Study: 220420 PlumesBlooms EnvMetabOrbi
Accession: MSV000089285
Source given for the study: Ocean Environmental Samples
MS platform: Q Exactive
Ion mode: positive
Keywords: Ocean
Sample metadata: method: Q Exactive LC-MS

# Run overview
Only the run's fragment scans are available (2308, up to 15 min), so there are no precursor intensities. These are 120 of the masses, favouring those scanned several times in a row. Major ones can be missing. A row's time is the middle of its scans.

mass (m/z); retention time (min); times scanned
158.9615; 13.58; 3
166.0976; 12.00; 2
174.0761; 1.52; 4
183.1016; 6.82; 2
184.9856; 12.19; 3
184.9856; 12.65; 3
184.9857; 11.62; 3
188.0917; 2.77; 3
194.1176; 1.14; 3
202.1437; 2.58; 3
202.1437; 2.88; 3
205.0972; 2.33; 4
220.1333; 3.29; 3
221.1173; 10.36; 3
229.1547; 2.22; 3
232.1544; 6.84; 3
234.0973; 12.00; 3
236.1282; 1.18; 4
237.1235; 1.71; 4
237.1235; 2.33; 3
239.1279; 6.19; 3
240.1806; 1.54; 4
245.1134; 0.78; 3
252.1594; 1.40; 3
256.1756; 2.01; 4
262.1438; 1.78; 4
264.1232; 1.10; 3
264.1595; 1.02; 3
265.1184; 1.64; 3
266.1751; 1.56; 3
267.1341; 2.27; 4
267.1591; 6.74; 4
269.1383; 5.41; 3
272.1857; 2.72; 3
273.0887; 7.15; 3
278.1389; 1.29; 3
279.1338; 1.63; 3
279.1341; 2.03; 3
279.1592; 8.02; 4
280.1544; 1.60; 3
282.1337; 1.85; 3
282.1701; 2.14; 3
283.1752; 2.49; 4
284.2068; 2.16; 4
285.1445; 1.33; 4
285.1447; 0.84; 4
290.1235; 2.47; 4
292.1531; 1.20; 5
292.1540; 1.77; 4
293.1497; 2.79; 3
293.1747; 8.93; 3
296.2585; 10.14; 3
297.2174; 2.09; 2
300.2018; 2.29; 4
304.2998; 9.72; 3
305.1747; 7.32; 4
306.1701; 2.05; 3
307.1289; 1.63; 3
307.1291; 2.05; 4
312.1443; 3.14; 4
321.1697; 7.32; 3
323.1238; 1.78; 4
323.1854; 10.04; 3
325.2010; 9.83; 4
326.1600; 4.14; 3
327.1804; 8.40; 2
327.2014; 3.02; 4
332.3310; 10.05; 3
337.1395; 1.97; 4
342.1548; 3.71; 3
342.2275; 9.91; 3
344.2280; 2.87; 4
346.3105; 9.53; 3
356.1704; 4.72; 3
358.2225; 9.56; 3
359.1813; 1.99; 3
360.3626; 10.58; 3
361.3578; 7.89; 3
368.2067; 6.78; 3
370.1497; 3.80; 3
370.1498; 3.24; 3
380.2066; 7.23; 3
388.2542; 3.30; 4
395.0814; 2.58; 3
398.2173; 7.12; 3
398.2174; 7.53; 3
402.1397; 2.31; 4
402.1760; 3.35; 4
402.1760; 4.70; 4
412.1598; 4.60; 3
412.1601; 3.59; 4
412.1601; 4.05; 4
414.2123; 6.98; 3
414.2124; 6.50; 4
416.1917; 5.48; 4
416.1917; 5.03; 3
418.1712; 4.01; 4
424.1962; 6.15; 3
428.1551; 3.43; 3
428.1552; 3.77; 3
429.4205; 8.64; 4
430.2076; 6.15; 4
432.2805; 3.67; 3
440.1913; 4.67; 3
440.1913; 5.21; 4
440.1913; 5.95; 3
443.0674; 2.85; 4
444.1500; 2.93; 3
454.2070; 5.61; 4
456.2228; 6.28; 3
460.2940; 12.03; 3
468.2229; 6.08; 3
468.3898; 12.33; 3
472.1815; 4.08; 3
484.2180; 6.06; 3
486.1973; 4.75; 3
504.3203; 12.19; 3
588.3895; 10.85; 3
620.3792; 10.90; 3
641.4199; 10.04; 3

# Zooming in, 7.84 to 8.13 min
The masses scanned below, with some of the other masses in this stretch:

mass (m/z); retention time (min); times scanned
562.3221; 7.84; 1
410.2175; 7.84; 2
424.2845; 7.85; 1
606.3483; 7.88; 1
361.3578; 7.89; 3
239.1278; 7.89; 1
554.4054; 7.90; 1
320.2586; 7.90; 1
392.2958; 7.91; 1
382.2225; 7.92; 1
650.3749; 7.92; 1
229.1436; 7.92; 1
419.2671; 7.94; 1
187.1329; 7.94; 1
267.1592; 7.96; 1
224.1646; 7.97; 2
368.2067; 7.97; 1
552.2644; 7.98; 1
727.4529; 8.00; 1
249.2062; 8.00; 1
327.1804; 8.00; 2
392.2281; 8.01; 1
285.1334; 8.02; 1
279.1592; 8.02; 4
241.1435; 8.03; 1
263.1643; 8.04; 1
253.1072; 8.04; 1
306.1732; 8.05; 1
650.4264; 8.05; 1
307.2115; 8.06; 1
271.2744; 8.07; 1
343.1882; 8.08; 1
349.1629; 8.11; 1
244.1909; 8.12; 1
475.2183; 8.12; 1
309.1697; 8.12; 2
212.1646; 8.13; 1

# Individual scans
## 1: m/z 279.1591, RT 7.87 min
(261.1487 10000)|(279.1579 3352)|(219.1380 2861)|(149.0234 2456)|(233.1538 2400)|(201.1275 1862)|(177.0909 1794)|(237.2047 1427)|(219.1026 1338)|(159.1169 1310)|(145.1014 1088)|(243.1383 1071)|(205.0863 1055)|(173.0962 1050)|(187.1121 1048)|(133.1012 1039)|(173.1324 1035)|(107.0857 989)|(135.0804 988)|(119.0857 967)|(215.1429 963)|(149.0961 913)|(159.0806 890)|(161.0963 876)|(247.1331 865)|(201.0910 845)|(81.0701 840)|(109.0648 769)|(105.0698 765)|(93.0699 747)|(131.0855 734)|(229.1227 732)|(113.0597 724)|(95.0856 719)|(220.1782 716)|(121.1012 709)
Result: Level 3: related to the [M+H]+ ion of parthenolide, C=C1C(=O)OC2C1CCC(C)=CCCC1(C)OC21, with +CH2O (+30.0106 Da). So [M+H]+ of C16H22O4. The scaffold is a hypothesis.
Peak formulas, by exact mass: 279.1579 C16H23O4+ (precursor) | 261.1487 C16H21O3+ | 243.1383 C16H19O2+ | 233.1538 C15H21O2+ | 219.1380 C14H19O2+ | 219.1026 C13H15O3+ | 215.1429 C15H19O+ | 205.0863 C12H13O3+ | 201.1275 C14H17O+ | 201.0910 C13H13O2+ | 187.1121 C13H15O+ | 177.0909 C11H13O2+ | 173.0962 C12H13O+ | 161.0963 C11H13O+ | 159.1169 C12H15+ | 159.0806 C11H11O+ | 149.0961 C10H13O+ | 145.1014 C11H13+ | 135.0804 C9H11O+ | 133.1012 C10H13+ | 131.0855 C10H11+ | 121.1012 C9H13+ | 119.0857 C9H11+ | 109.0648 C7H9O+ | 107.0857 C8H11+ | 105.0698 C8H9+ | 95.0856 C7H11+ | 93.0699 C7H9+ | 81.0701 C6H9+

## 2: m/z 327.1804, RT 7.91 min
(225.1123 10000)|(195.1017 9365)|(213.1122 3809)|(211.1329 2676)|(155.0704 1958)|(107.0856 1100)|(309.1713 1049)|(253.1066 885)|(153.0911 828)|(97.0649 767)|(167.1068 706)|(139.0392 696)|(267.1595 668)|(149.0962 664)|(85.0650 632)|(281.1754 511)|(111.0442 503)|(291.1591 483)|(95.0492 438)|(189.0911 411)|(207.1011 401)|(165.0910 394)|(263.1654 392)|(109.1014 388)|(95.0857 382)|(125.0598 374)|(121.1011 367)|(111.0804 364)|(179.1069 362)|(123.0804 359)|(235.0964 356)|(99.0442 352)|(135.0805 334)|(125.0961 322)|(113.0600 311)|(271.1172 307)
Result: The ion is C17H27O6+. (p = 1.00).
Peak formulas, by exact mass: 291.1591 C17H23O4+ | 281.1754 C16H25O4+ | 267.1595 C15H23O4+ | 253.1066 C13H17O5+ | 225.1123 C12H17O4+ | 213.1122 C11H17O4+ | 211.1329 C12H19O3+ | 207.1011 C12H15O3+ | 195.1017 C11H15O3+ | 167.1068 C10H15O2+ | 155.0704 C8H11O3+ | 153.0911 C9H13O2+ | 149.0962 C10H13O+ | 139.0392 C7H7O3+ | 111.0442 C6H7O2+ | 107.0856 C8H11+ | 97.0649 C6H9O+ | 95.0492 C6H7O+ | 85.0650 C5H9O+

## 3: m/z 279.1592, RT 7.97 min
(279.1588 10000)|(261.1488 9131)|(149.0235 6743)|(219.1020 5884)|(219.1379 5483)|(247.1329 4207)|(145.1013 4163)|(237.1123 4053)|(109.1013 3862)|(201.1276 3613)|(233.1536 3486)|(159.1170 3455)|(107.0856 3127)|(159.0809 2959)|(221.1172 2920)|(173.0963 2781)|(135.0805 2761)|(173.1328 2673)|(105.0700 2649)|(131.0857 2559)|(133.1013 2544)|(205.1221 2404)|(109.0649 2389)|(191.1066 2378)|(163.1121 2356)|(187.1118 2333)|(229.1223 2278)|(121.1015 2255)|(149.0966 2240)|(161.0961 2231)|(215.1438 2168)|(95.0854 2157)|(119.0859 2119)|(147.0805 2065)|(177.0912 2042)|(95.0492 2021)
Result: C16H23O4+; most likely C16H22O4 as [M+H]+. No structure assigned. (p = 0.83).
Peak formulas, by exact mass: 279.1588 C16H23O4+ (precursor) | 261.1488 C16H21O3+ | 247.1329 C15H19O3+ | 237.1123 C13H17O4+ | 233.1536 C15H21O2+ | 229.1223 C15H17O2+ | 221.1172 C13H17O3+ | 219.1379 C14H19O2+ | 219.1020 C13H15O3+ | 215.1438 C15H19O+ | 205.1221 C13H17O2+ | 201.1276 C14H17O+ | 191.1066 C12H15O2+ | 187.1118 C13H15O+ | 177.0912 C11H13O2+ | 173.1328 C13H17+ | 173.0963 C12H13O+ | 163.1121 C11H15O+ | 161.0961 C11H13O+ | 159.1170 C12H15+ | 159.0809 C11H11O+ | 149.0966 C10H13O+ | 149.0235 C8H5O3+ | 147.0805 C10H11O+ | 145.1013 C11H13+ | 135.0805 C9H11O+ | 133.1013 C10H13+ | 131.0857 C10H11+ | 121.1015 C9H13+ | 119.0859 C9H11+ | 109.1013 C8H13+ | 109.0649 C7H9O+ | 107.0856 C8H11+ | 105.0700 C8H9+ | 95.0854 C7H11+ | 95.0492 C6H7O+

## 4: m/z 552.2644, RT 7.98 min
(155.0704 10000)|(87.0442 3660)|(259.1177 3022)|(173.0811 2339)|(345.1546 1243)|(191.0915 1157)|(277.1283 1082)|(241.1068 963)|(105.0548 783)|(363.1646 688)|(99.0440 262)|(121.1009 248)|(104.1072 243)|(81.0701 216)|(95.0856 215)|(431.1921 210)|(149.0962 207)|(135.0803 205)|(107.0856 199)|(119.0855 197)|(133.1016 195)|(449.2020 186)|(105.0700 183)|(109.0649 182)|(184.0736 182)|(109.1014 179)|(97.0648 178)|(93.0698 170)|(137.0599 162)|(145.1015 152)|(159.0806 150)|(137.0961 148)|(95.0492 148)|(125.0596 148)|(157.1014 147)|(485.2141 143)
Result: [M+NH4]+ of C24H38O13, probably CC(O)CC(=O)OC(C)CC(=O)OC(C)CC(=O)OC(C)CC(=O)OC(C)CC(=O)OC(C)CC(=O)O. (p = 0.75). Class: Carboxylic acids and derivatives.
Ranked candidates for C24H38O13 [M+NH4]+: CC(O)CC(=O)OC(C)CC(=O)OC(C)CC(=O)OC(C)CC(=O)OC(C)CC(=O)OC(C)CC(=O)O: 0.75 | other: 0.25
Peak formulas, by exact mass: 363.1646 C16H27O9+ | 345.1546 C16H25O8+ | 277.1283 C12H21O7+ | 259.1177 C12H19O6+ | 241.1068 C12H17O5+ | 191.0915 C8H15O5+ | 173.0811 C8H13O4+ | 155.0704 C8H11O3+ | 105.0548 C4H9O3+ | 87.0442 C4H7O2+

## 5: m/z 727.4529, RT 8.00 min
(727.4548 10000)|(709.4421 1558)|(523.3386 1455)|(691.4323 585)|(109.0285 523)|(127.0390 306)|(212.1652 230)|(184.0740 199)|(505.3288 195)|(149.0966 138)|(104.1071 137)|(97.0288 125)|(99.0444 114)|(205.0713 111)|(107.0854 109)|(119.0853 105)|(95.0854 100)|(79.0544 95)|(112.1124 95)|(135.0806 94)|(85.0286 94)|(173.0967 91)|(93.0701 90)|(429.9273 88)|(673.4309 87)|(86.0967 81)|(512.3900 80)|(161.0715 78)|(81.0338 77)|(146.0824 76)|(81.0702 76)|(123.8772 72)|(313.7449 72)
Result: Neutral losses: H2O to 709.4421, 2 H2O to 691.4323. Tentative formulas, best first: C41H63N2O9+, score 0.75. Top candidate: [M+H]+ of C41H62N2O9. Assuming C41H63N2O9+: assigned product ions: 709.4421 C41H61N2O8+, 691.4323 C41H59N2O7+, 673.4309 C39H61O9+, 523.3386 C28H47N2O7+, 512.3900 C36H50NO+, 505.3288 C28H45N2O6+, 212.1652 C12H22NO2+, 205.0713 C8H13O6+, 173.0967 C12H13O+, 161.0715 C9H9N2O+, 149.0966 C10H13O+, 135.0806 C9H11O+, 127.0390 C6H7O3+, 119.0853 C9H11+, 112.1124 C7H14N+, 109.0285 C6H5O2+, 107.0854 C8H11+, 104.1071 C5H14NO+, 99.0444 C5H7O2+, 97.0288 C5H5O2+, 95.0854 C7H11+, 93.0701 C7H9+, 86.0967 C5H12N+, 85.0286 C4H5O2+, 81.0702 C6H9+, 81.0338 C5H5O+, 79.0544 C6H7+.

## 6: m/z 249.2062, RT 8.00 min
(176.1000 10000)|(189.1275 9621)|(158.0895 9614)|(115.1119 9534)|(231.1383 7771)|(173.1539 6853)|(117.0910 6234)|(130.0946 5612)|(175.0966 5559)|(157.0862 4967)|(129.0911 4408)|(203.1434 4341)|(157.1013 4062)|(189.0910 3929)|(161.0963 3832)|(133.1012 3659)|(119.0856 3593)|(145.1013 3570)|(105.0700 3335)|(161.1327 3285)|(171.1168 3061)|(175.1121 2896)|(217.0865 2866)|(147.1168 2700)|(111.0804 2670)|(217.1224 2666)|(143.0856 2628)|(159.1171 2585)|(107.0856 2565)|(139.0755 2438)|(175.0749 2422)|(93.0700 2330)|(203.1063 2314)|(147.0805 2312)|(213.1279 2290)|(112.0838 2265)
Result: The ion is C13H29O4+. A better scan would help confirm this. Some main peaks are unassigned, so the spectrum may be mixed.

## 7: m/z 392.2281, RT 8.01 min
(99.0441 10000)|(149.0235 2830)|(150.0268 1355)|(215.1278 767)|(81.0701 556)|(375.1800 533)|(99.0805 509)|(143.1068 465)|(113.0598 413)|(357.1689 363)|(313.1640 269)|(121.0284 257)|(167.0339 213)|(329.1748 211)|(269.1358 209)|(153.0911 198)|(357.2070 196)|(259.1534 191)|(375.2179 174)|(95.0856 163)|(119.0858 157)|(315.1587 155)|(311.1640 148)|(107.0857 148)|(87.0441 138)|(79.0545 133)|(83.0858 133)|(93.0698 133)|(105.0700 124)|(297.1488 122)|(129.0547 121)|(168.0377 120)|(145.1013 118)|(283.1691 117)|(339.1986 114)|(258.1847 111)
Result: Ion formula probably C18H34NO8+. (p = 0.57).
Peak formulas, by exact mass: 215.1278 C11H19O4+ | 149.0235 C8H5O3+ | 143.1068 C8H15O2+ | 113.0598 C6H9O2+ | 99.0805 C6H11O+ | 99.0441 C5H7O2+ | 81.0701 C6H9+

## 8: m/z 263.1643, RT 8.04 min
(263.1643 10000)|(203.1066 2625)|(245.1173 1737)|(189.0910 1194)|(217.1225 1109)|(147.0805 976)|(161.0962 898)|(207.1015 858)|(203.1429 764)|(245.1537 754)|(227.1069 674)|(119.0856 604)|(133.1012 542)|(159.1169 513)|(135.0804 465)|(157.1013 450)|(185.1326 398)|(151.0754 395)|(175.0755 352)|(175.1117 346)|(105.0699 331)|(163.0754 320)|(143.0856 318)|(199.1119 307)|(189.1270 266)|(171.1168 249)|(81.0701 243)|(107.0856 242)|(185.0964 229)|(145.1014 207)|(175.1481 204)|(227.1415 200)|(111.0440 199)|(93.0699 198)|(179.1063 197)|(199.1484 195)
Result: The ion is C16H23O3+. (p = 1.00).
Peak formulas, by exact mass: 263.1643 C16H23O3+ (precursor) | 245.1537 C16H21O2+ | 217.1225 C14H17O2+ | 207.1015 C12H15O3+ | 203.1429 C14H19O+ | 203.1066 C13H15O2+ | 199.1484 C15H19+ | 199.1119 C14H15O+ | 189.1270 C13H17O+ | 189.0910 C12H13O2+ | 185.1326 C14H17+ | 185.0964 C13H13O+ | 179.1063 C11H15O2+ | 175.1481 C13H19+ | 175.1117 C12H15O+ | 175.0755 C11H11O2+ | 171.1168 C13H15+ | 163.0754 C10H11O2+ | 161.0962 C11H13O+ | 159.1169 C12H15+ | 157.1013 C12H13+ | 151.0754 C9H11O2+ | 147.0805 C10H11O+ | 145.1014 C11H13+ | 143.0856 C11H11+ | 135.0804 C9H11O+ | 133.1012 C10H13+ | 119.0856 C9H11+ | 111.0440 C6H7O2+ | 107.0856 C8H11+ | 105.0699 C8H9+ | 93.0699 C7H9+ | 81.0701 C6H9+

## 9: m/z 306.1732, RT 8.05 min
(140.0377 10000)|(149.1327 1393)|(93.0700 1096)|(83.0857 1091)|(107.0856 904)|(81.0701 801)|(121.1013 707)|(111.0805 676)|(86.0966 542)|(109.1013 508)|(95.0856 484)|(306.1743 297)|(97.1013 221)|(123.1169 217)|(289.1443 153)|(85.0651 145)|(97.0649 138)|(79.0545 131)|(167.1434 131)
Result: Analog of FA 11:1 amide of taurine; mass difference +14.0157, +CH2. Ion C14H28NO4S+, neutral C14H27NO4S. Probably one more CH2 (methylated form or homolog); the site is not known. The scaffold is a hypothesis.
Peak formulas, by exact mass: 306.1743 C14H28NO4S+ (precursor) | 167.1434 C11H19O+ | 149.1327 C11H17+ | 140.0377 C3H10NO3S+ | 123.1169 C9H15+ | 121.1013 C9H13+ | 111.0805 C7H11O+ | 109.1013 C8H13+ | 107.0856 C8H11+ | 97.1013 C7H13+ | 97.0649 C6H9O+ | 95.0856 C7H11+ | 93.0700 C7H9+ | 85.0651 C5H9O+ | 83.0857 C6H11+ | 81.0701 C6H9+ | 79.0545 C6H7+

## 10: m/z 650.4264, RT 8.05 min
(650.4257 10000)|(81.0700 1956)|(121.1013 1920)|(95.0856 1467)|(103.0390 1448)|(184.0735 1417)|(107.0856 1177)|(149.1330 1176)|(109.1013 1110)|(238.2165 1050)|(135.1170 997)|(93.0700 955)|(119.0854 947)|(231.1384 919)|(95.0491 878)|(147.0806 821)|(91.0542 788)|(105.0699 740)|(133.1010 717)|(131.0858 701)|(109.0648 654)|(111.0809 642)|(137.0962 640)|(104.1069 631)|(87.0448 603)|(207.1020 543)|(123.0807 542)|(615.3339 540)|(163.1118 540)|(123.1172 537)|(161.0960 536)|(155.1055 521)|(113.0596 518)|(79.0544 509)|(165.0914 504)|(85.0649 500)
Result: Tentative formulas, best first: C36H60NO9+, score 0.80. Assuming C36H60NO9+: fragments: 238.2165 C15H28NO+, 231.1384 C15H19O2+, 207.1020 C12H15O3+, 165.0914 C10H13O2+, 163.1118 C11H15O+, 161.0960 C11H13O+, 149.1330 C11H17+, 147.0806 C10H11O+, 137.0962 C9H13O+, 135.1170 C10H15+, 133.1010 C10H13+, 131.0858 C10H11+, 123.1172 C9H15+, 123.0807 C8H11O+, 121.1013 C9H13+, 119.0854 C9H11+, 113.0596 C6H9O2+, 111.0809 C7H11O+, 109.1013 C8H13+, 109.0648 C7H9O+, 107.0856 C8H11+, 105.0699 C8H9+, 103.0390 C4H7O3+, 95.0856 C7H11+, 95.0491 C6H7O+, 93.0700 C7H9+, 91.0542 C7H7+, 87.0448 C4H7O2+, 85.0649 C5H9O+, 81.0700 C6H9+, 79.0544 C6H7+.

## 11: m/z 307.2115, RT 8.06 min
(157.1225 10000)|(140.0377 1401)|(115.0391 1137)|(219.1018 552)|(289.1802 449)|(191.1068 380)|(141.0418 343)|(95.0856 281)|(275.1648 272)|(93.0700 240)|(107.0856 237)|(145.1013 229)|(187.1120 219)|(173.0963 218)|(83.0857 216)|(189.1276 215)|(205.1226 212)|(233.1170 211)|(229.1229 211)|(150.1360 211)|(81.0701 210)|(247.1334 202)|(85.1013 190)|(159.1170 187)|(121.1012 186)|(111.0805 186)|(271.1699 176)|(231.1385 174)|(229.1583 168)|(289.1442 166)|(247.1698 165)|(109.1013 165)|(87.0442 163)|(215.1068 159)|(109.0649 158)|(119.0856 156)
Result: [M+H]+ of C15H30O6, probably 2-[2-[2-(2-hydroxyethoxy)ethoxy]ethoxy]ethyl heptanoate, CCCCCCC(=O)OCCOCCOCCOCCO. (p = 0.71).
Ranked candidates for C15H30O6 [M+H]+: 2-[2-[2-(2-hydroxyethoxy)ethoxy]ethoxy]ethyl heptanoate, CCCCCCC(=O)OCCOCCOCCOCCO: 0.71 | other: 0.29
Peak formulas, by exact mass: 157.1225 C9H17O2+ (piece *CCOC(=O)CCCCCC) | 115.0391 C5H7O3+

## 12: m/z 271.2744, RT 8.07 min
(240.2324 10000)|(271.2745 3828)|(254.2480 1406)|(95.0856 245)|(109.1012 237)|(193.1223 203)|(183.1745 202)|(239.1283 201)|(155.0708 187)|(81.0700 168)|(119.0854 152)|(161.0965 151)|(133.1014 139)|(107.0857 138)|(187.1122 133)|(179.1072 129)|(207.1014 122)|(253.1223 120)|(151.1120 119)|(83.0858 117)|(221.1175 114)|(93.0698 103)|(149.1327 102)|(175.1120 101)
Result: Tentatively N-[3-(methylamino)propyl]dodecanamide, CCCCCCCCCCCC(=O)NCCCNC or a related isomer (C16H34N2O, [M+H]+). (p = 0.66).
Peak formulas, by exact mass: 271.2745 C16H35N2O+ (precursor) | 254.2480 C16H32NO+ | 240.2324 C15H30NO+

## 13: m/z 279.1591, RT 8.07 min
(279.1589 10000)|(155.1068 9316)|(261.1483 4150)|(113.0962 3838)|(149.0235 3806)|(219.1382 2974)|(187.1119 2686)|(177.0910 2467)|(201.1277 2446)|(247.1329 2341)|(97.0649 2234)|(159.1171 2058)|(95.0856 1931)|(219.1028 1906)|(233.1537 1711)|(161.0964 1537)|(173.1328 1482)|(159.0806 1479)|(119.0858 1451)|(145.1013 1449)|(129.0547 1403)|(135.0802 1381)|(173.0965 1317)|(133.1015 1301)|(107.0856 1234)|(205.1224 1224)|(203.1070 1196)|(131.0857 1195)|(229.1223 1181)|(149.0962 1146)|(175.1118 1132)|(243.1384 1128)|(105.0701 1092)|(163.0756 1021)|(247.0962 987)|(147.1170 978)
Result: C16H23O4+; most likely C16H22O4 as [M+H]+. No structure assigned. (p = 0.88).
Peak formulas, by exact mass: 279.1589 C16H23O4+ (precursor) | 261.1483 C16H21O3+ | 247.1329 C15H19O3+ | 243.1384 C16H19O2+ | 233.1537 C15H21O2+ | 229.1223 C15H17O2+ | 219.1382 C14H19O2+ | 205.1224 C13H17O2+ | 203.1070 C13H15O2+ | 201.1277 C14H17O+ | 187.1119 C13H15O+ | 177.0910 C11H13O2+ | 175.1118 C12H15O+ | 173.1328 C13H17+ | 173.0965 C12H13O+ | 163.0756 C10H11O2+ | 161.0964 C11H13O+ | 159.1171 C12H15+ | 159.0806 C11H11O+ | 155.1068 C9H15O2+ | 149.0962 C10H13O+ | 149.0235 C8H5O3+ | 147.1170 C11H15+ | 145.1013 C11H13+ | 135.0802 C9H11O+ | 133.1015 C10H13+ | 131.0857 C10H11+ | 129.0547 C6H9O3+ | 119.0858 C9H11+ | 113.0962 C7H13O+ | 107.0856 C8H11+ | 105.0701 C8H9+ | 97.0649 C6H9O+ | 95.0856 C7H11+

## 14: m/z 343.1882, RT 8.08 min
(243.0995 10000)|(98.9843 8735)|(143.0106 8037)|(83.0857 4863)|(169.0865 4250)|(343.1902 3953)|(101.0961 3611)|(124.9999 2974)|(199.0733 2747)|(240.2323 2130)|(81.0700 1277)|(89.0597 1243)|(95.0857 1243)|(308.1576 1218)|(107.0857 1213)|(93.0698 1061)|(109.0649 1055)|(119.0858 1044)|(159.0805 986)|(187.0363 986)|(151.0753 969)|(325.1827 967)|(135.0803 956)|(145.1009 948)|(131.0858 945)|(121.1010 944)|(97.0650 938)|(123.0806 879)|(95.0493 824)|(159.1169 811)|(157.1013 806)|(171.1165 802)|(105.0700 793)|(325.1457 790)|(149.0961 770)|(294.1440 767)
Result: Tentatively bis(2-butoxyethyl) 2-hydroxyethyl phosphate, CCCCOCCOP(=O)(OCCO)OCCOCCCC (C14H31O7P, [M+H]+). (p = 0.57). Class: Organic phosphoric acids and derivatives.
Ranked candidates for C14H31O7P [M+H]+: bis(2-butoxyethyl) 2-hydroxyethyl phosphate, CCCCOCCOP(=O)(OCCO)OCCOCCCC: 0.57 | CCCCOCCOCCOP(=O)(O)OCCOCCCC (in silico): 0.05 | other: 0.38
Peak formulas, by exact mass: 343.1902 C14H32O7P+ (precursor) | 243.0995 C8H20O6P+ | 199.0733 C6H16O5P+ | 187.0363 C4H12O6P+ | 171.1165 C13H15+ | 169.0865 C9H13O3+ | 159.1169 C12H15+ | 159.0805 C11H11O+ | 157.1013 C12H13+ | 151.0753 C9H11O2+ | 149.0961 C10H13O+ | 145.1009 C11H13+ | 143.0106 C2H8O5P+ | 135.0803 C9H11O+ | 131.0858 C10H11+ | 124.9999 C2H6O4P+ | 123.0806 C8H11O+ | 121.1010 C9H13+ | 119.0858 C9H11+ | 109.0649 C7H9O+ | 107.0857 C8H11+ | 105.0700 C8H9+ | 101.0961 C6H13O+ | 98.9843 H4O4P+ | 97.0650 C6H9O+ | 95.0857 C7H11+ | 95.0493 C6H7O+ | 93.0698 C7H9+ | 89.0597 C4H9O2+ | 83.0857 C6H11+ | 81.0700 C6H9+

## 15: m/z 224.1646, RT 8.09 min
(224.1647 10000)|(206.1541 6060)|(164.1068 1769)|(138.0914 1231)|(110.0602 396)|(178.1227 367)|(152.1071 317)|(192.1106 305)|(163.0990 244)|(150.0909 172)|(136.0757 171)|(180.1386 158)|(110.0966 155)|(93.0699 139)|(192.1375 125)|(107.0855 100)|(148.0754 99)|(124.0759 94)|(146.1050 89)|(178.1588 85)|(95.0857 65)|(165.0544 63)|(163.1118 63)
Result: The ion is C13H22NO2+. (p = 1.00).
Peak formulas, by exact mass: 224.1647 C13H22NO2+ (precursor) | 206.1541 C13H20NO+ | 178.1227 C11H16NO+ | 164.1068 C10H14NO+ | 152.1071 C9H14NO+ | 138.0914 C8H12NO+ | 110.0602 C6H8NO+

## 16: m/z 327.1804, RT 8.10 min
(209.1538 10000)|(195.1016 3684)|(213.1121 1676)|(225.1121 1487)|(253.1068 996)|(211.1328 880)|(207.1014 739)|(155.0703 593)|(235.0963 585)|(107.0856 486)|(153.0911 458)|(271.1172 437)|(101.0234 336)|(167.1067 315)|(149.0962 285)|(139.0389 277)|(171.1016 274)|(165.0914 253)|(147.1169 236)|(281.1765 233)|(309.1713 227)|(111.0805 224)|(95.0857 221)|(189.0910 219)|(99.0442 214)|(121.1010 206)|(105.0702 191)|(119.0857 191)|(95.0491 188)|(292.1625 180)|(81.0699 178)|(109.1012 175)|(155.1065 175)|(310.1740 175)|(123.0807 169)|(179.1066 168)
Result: Ion formula probably C17H27O6+. (p = 0.80).
Peak formulas, by exact mass: 271.1172 C13H19O6+ | 253.1068 C13H17O5+ | 225.1121 C12H17O4+ | 213.1121 C11H17O4+ | 211.1328 C12H19O3+ | 209.1538 C13H21O2+ | 207.1014 C12H15O3+ | 195.1016 C11H15O3+ | 155.0703 C8H11O3+ | 153.0911 C9H13O2+ | 107.0856 C8H11+

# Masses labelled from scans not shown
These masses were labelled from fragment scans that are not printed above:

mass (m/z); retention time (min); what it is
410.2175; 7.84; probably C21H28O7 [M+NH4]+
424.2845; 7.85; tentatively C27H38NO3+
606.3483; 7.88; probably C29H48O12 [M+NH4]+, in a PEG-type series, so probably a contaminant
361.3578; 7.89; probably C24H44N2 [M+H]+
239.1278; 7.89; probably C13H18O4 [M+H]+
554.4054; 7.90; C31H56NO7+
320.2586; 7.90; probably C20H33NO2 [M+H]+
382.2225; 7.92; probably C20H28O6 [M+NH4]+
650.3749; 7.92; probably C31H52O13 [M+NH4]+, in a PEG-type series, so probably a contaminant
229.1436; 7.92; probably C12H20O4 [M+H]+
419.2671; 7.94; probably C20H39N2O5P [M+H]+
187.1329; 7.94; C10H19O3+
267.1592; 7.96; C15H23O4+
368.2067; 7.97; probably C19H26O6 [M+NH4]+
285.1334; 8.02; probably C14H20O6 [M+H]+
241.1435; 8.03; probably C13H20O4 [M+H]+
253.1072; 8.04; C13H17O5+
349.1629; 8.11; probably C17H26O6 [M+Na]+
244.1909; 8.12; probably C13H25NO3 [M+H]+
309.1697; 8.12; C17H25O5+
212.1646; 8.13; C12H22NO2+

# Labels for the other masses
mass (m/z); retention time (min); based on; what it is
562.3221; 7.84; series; probably a PEG-type polymer or detergent, in a series 44.026 Da apart in neutral mass
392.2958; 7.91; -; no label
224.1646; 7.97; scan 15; C13H22NO2+
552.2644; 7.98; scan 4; likely CC(O)CC(=O)OC(C)CC(=O)OC(C)CC(=O)OC(C)CC(=O)OC(C)CC(=O)OC(C)CC(=O)O, C24H38O13 [M+NH4]+, usually a lab contaminant
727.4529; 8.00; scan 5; no label
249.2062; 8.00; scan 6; probably C13H29O4+ (the spectrum may be mixed)
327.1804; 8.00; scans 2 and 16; C17H27O6+
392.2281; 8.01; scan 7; tentatively C18H34NO8+
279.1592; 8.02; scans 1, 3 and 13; probably C16H22O4 [M+H]+
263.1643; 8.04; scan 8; C16H23O3+
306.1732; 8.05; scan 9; C14H28NO4S+
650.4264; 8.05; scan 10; no label
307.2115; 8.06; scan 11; likely 2-[2-[2-(2-hydroxyethoxy)ethoxy]ethoxy]ethyl heptanoate, C15H30O6 [M+H]+, usually a lab contaminant
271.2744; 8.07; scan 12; tentatively N-[3-(methylamino)propyl]dodecanamide or an isomer, C16H34N2O [M+H]+, usually a lab contaminant
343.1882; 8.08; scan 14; tentatively bis(2-butoxyethyl) 2-hydroxyethyl phosphate, C14H31O7P [M+H]+, usually a lab contaminant
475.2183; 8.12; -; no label